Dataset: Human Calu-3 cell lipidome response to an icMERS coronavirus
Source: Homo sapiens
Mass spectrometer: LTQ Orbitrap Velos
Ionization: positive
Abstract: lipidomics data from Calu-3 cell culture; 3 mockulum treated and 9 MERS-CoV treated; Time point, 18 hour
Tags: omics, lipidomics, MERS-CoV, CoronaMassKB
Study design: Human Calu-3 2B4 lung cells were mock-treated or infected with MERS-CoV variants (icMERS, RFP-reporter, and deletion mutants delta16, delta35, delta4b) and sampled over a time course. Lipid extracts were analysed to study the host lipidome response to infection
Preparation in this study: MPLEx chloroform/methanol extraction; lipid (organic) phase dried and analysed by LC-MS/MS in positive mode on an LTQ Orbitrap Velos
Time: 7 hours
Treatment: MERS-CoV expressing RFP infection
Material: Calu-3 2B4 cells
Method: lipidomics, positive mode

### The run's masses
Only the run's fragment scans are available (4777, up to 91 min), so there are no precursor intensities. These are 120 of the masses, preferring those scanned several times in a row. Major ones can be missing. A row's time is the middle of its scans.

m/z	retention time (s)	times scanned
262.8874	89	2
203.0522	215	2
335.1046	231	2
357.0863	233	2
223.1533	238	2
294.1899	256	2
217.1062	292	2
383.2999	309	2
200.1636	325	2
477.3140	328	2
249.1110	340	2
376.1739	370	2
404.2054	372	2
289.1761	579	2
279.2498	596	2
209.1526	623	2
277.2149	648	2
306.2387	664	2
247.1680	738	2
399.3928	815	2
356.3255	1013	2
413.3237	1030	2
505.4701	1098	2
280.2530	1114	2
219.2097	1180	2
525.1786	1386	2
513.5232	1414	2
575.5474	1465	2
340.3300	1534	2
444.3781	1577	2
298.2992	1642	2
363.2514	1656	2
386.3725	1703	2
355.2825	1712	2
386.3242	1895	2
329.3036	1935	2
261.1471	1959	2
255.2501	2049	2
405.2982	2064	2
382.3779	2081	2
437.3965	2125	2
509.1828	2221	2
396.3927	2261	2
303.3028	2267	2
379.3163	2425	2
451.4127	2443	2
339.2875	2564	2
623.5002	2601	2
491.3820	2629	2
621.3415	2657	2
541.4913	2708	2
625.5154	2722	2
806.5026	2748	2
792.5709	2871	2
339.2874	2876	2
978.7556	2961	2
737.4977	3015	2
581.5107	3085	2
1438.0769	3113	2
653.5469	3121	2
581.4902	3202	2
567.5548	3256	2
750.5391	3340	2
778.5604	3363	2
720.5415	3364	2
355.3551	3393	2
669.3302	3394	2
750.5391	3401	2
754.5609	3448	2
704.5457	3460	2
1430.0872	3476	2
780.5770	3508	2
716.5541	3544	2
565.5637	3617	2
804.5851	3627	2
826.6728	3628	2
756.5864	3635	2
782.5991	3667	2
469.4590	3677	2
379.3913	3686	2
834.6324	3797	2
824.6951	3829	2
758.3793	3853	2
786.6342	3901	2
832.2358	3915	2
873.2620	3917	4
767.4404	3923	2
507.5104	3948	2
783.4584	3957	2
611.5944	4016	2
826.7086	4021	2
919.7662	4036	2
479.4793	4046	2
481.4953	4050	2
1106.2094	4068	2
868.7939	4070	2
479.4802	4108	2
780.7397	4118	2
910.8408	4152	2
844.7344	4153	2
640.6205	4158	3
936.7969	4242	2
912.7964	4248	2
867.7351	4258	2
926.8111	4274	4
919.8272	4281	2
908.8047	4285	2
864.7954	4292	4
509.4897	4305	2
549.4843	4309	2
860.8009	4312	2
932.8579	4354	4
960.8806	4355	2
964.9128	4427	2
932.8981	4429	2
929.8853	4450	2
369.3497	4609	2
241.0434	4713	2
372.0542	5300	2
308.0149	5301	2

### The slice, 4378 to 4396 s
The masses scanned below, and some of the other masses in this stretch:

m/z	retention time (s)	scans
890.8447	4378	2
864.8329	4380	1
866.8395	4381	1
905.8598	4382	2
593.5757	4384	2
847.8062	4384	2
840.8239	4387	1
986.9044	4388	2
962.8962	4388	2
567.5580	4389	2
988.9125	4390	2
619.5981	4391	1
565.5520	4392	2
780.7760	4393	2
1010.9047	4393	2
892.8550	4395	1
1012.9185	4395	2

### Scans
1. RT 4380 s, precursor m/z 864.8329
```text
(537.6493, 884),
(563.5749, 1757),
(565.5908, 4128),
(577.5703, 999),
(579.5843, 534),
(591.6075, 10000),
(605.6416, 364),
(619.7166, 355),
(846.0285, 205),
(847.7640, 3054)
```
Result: Ion formula probably C55H110NO5+. Confidence 0.74.
Peak formulas, by exact mass: 563.5749 C38H75O2+; 565.5908 C38H77O2+; 591.6075 C40H79O2+

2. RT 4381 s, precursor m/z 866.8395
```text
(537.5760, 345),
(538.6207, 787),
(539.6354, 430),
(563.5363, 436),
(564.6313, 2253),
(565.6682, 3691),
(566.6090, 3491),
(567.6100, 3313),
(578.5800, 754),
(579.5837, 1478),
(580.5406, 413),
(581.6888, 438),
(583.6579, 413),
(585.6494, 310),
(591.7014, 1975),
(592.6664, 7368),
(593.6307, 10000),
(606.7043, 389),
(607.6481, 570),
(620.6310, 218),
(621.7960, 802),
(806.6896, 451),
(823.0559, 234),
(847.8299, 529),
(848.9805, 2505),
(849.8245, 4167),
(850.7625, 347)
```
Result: Ion formula probably C55H110NO5+. What was isolated is the M+2 isotope of that ion.

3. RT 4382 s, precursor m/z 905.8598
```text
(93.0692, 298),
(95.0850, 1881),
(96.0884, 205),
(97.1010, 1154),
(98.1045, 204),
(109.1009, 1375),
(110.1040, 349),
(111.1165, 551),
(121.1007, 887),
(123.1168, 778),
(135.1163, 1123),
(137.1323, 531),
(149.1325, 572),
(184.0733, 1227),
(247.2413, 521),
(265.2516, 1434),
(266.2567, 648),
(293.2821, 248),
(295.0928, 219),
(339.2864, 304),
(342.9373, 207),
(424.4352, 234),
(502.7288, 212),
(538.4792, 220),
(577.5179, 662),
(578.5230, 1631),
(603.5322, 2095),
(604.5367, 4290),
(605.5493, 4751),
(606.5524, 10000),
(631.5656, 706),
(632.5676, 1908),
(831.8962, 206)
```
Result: Ion formula probably C57H113N2O5+. This scan alone may not settle the call.

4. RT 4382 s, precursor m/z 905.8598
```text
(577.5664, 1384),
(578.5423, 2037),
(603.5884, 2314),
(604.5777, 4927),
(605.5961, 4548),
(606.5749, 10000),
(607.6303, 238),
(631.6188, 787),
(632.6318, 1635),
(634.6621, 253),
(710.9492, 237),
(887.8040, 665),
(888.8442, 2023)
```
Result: Ion formula probably C57H113N2O5+. This scan alone may not settle the call.

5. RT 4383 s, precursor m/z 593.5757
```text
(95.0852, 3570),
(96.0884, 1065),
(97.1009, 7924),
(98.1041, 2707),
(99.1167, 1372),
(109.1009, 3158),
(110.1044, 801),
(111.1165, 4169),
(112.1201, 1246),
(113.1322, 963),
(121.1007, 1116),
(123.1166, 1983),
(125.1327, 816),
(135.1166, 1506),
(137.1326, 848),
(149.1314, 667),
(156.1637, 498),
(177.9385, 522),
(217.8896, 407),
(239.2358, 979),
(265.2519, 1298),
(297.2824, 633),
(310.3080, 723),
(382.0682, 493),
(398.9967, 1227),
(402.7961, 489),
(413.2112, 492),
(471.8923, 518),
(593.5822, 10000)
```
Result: Fragments with one fitting formula: 137.1326 C10H17+, 135.1166 C10H15+, 125.1327 C9H17+, 123.1166 C9H15+, 121.1007 C9H13+, 113.1322 C8H17+, 111.1165 C8H15+, 109.1009 C8H13+, 99.1167 C7H15+, 97.1009 C7H13+, 95.0852 C7H11+.

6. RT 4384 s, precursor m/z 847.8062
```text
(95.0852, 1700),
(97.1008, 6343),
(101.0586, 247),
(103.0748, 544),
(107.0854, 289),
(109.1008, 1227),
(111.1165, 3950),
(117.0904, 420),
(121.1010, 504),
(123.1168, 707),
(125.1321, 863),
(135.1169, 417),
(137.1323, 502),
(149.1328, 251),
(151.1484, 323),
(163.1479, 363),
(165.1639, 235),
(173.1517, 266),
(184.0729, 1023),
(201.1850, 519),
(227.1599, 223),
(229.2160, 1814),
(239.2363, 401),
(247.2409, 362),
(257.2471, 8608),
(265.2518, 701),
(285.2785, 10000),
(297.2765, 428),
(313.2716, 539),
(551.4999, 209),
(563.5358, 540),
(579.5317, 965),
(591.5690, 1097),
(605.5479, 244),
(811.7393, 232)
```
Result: Ion formula probably C55H107O5+.
Peak formulas, by exact mass: 95.0852 C7H11+; 97.1008 C7H13+; 103.0748 C5H11O2+; 109.1008 C8H13+; 111.1165 C8H15+; 117.0904 C6H13O2+; 121.1010 C9H13+; 123.1168 C9H15+; 125.1321 C9H17+; 135.1169 C10H15+; 137.1323 C10H17+; 201.1850 C12H25O2+; 229.2160 C14H29O2+; 239.2363 C16H31O+; 257.2471 C16H33O2+; 265.2518 C18H33O+; 285.2785 C18H37O2+; 579.5317 C37H71O4+; 591.5690 C39H75O3+

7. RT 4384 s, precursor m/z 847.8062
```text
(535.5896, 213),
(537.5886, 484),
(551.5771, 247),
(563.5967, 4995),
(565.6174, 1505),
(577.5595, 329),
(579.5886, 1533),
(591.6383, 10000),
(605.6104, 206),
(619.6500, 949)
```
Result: Ion formula probably C55H107O5+. This scan alone may not settle the call.

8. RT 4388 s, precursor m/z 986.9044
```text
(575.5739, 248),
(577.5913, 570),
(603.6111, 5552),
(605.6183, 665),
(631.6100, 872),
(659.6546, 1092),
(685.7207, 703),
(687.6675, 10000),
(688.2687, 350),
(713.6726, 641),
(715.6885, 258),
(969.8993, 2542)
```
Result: Ion formula probably C63H120NO6+. This scan alone may not settle the call.

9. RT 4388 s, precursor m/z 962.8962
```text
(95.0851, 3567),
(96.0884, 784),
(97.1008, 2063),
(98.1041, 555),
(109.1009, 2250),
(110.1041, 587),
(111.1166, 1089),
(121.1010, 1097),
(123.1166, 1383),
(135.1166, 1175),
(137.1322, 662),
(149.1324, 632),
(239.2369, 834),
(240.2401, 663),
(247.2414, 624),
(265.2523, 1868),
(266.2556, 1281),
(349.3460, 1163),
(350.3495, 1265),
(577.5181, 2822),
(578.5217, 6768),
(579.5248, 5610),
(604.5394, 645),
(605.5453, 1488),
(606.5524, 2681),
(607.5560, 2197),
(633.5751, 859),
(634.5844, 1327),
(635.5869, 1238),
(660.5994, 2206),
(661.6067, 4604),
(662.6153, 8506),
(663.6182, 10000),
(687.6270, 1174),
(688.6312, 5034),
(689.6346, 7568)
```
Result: Ion formula probably C61H118NO6+. What was isolated is the M+2 isotope of that ion.

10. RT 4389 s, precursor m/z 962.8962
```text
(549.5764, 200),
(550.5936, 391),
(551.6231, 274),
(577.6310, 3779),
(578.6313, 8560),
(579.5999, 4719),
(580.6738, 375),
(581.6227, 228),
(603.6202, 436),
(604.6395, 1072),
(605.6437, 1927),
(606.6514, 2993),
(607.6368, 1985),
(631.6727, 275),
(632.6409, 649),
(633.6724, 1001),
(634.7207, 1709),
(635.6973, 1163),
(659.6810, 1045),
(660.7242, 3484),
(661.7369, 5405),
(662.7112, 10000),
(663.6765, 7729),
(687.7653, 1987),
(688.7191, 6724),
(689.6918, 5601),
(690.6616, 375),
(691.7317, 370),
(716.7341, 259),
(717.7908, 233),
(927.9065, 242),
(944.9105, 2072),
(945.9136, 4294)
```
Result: Ion formula probably C61H118NO6+. What was isolated is the M+2 isotope of that ion.

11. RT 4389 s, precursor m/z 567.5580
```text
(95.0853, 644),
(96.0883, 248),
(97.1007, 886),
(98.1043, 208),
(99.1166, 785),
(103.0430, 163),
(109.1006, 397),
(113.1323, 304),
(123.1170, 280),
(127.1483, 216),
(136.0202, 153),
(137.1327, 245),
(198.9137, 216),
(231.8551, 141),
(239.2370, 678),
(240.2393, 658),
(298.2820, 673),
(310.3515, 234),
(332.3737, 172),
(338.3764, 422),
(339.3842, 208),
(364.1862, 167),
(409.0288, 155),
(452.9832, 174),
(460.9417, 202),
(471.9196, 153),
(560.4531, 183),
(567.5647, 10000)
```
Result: Fragments with one fitting formula: 137.1327 C10H17+, 127.1483 C9H19+, 123.1170 C9H15+, 113.1323 C8H17+, 109.1006 C8H13+, 99.1166 C7H15+, 97.1007 C7H13+, 95.0853 C7H11+.

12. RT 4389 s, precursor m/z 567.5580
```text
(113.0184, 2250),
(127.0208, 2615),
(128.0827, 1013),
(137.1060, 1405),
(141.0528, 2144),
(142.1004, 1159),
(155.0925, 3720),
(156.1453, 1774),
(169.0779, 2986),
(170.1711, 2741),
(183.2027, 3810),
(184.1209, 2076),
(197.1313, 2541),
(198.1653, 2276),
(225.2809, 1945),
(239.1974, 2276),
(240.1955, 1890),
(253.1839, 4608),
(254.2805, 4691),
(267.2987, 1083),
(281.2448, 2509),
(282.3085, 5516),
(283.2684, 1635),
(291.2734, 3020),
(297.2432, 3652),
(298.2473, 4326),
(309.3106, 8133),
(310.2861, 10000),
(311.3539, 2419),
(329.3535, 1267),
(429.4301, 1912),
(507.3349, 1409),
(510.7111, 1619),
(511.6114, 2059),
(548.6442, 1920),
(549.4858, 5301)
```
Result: Ion formula probably C39H71N2+. This scan alone may not settle the call.

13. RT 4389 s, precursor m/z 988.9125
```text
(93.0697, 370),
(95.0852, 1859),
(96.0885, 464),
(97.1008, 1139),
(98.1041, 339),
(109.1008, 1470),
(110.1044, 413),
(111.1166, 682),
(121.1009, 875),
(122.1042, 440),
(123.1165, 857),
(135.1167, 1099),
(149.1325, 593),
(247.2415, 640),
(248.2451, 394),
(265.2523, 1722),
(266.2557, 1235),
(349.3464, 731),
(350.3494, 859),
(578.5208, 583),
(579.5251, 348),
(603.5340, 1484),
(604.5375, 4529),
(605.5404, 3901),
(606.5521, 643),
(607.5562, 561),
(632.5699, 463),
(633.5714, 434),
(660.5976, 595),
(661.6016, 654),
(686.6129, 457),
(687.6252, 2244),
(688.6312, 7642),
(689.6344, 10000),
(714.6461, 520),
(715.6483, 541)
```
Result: Ion formula probably C63H120NO6+. What was isolated is the M+2 isotope of that ion.

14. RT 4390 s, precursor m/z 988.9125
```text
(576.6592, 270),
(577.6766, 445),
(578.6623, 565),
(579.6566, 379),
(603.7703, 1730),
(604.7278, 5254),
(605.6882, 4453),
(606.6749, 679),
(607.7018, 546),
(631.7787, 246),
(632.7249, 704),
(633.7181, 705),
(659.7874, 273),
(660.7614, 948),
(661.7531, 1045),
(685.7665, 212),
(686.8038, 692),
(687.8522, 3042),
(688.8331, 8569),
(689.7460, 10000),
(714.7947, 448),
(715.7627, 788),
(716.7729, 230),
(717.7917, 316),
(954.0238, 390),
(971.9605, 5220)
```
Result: Ion formula probably C63H120NO6+. What was isolated is the M+2 isotope of that ion.

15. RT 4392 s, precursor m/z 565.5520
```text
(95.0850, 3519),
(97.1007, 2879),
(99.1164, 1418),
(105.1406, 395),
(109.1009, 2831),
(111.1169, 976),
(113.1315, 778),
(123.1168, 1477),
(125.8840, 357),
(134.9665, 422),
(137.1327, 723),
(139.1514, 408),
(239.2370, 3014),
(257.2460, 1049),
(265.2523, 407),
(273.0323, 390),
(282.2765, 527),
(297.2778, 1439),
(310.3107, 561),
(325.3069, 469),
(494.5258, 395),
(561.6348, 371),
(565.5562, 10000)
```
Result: Candidate ion formulas, none certain: C37H73O3+, score 0.83. The first would be C37H72O3 as [M+H]+. Under C37H73O3+: assigned product ions: 297.2778 C19H37O2+, 265.2523 C18H33O+, 239.2370 C16H31O+, 137.1327 C10H17+, 123.1168 C9H15+, 113.1315 C8H17+, 111.1169 C8H15+, 109.1009 C8H13+, 99.1164 C7H15+, 97.1007 C7H13+, 95.0850 C7H11+.

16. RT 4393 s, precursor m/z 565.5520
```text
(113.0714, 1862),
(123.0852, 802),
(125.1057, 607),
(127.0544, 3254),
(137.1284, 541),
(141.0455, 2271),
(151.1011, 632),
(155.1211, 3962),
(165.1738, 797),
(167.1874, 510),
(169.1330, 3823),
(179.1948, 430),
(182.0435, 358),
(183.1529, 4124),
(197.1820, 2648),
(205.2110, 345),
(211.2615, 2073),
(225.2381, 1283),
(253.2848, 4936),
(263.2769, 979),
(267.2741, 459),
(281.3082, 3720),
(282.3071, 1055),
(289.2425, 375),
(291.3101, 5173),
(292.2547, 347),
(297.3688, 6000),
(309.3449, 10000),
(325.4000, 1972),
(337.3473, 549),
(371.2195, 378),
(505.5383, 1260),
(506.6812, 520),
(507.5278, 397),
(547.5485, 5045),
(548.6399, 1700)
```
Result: Fragments with one fitting formula: 127.0544 C10H7+, 113.0714 C5H9N2O+.

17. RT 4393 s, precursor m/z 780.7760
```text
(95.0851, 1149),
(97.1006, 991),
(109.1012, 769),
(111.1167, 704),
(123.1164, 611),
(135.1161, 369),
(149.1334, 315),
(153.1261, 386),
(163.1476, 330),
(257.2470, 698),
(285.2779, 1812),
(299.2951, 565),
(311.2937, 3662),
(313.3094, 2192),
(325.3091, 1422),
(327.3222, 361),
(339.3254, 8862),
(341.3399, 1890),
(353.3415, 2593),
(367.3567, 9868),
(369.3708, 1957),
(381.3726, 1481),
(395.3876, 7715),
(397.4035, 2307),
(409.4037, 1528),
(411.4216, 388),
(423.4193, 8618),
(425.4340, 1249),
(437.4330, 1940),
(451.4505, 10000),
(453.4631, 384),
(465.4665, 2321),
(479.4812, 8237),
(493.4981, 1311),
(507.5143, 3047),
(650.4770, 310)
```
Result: Ion formula probably C50H102NO4+.
Peak formulas, by exact mass: 95.0851 C7H11+; 97.1006 C7H13+; 109.1012 C8H13+; 111.1167 C8H15+; 123.1164 C9H15+; 257.2470 C16H33O2+; 285.2779 C18H37O2+; 299.2951 C19H39O2+; 311.2937 C20H39O2+; 313.3094 C20H41O2+; 325.3091 C21H41O2+; 339.3254 C22H43O2+; 341.3399 C22H45O2+; 353.3415 C23H45O2+; 367.3567 C24H47O2+; 369.3708 C24H49O2+; 381.3726 C25H49O2+; 395.3876 C26H51O2+; 397.4035 C26H53O2+; 409.4037 C27H53O2+; 423.4193 C28H55O2+; 425.4340 C28H57O2+; 437.4330 C29H57O2+; 451.4505 C30H59O2+; 465.4665 C31H61O2+; 479.4812 C32H63O2+; 493.4981 C33H65O2+; 507.5143 C34H67O2+

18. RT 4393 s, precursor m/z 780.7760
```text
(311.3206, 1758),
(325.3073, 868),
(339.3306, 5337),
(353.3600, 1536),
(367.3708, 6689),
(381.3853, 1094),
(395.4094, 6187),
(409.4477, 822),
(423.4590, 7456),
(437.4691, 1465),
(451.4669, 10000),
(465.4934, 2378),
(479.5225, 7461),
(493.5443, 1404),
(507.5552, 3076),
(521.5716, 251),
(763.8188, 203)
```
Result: Ion formula probably C50H102NO4+. This scan alone may not settle the call.

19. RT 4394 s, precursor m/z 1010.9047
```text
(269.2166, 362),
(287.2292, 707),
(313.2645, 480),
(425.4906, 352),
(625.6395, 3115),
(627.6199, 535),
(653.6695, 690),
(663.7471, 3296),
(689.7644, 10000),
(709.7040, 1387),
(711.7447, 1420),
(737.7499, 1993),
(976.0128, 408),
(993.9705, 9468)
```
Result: Ion formula probably C65H120NO6+. This scan alone may not settle the call.

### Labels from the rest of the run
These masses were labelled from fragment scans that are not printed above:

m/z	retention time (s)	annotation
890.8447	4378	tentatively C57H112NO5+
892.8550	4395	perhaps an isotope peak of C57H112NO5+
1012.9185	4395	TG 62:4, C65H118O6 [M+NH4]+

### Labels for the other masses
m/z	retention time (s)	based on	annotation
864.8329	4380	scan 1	tentatively C55H110NO5+
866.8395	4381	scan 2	perhaps an isotope peak of C55H110NO5+
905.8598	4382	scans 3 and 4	tentatively C57H113N2O5+
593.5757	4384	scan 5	unknown
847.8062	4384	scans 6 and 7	tentatively C55H107O5+
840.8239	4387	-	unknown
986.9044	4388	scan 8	tentatively C63H120NO6+
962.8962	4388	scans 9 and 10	perhaps an isotope peak of C61H118NO6+
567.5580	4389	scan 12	tentatively C39H71N2+
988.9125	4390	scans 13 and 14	perhaps an isotope peak of C63H120NO6+
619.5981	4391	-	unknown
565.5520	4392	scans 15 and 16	unknown
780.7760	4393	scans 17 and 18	tentatively C50H102NO4+
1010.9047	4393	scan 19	tentatively C65H120NO6+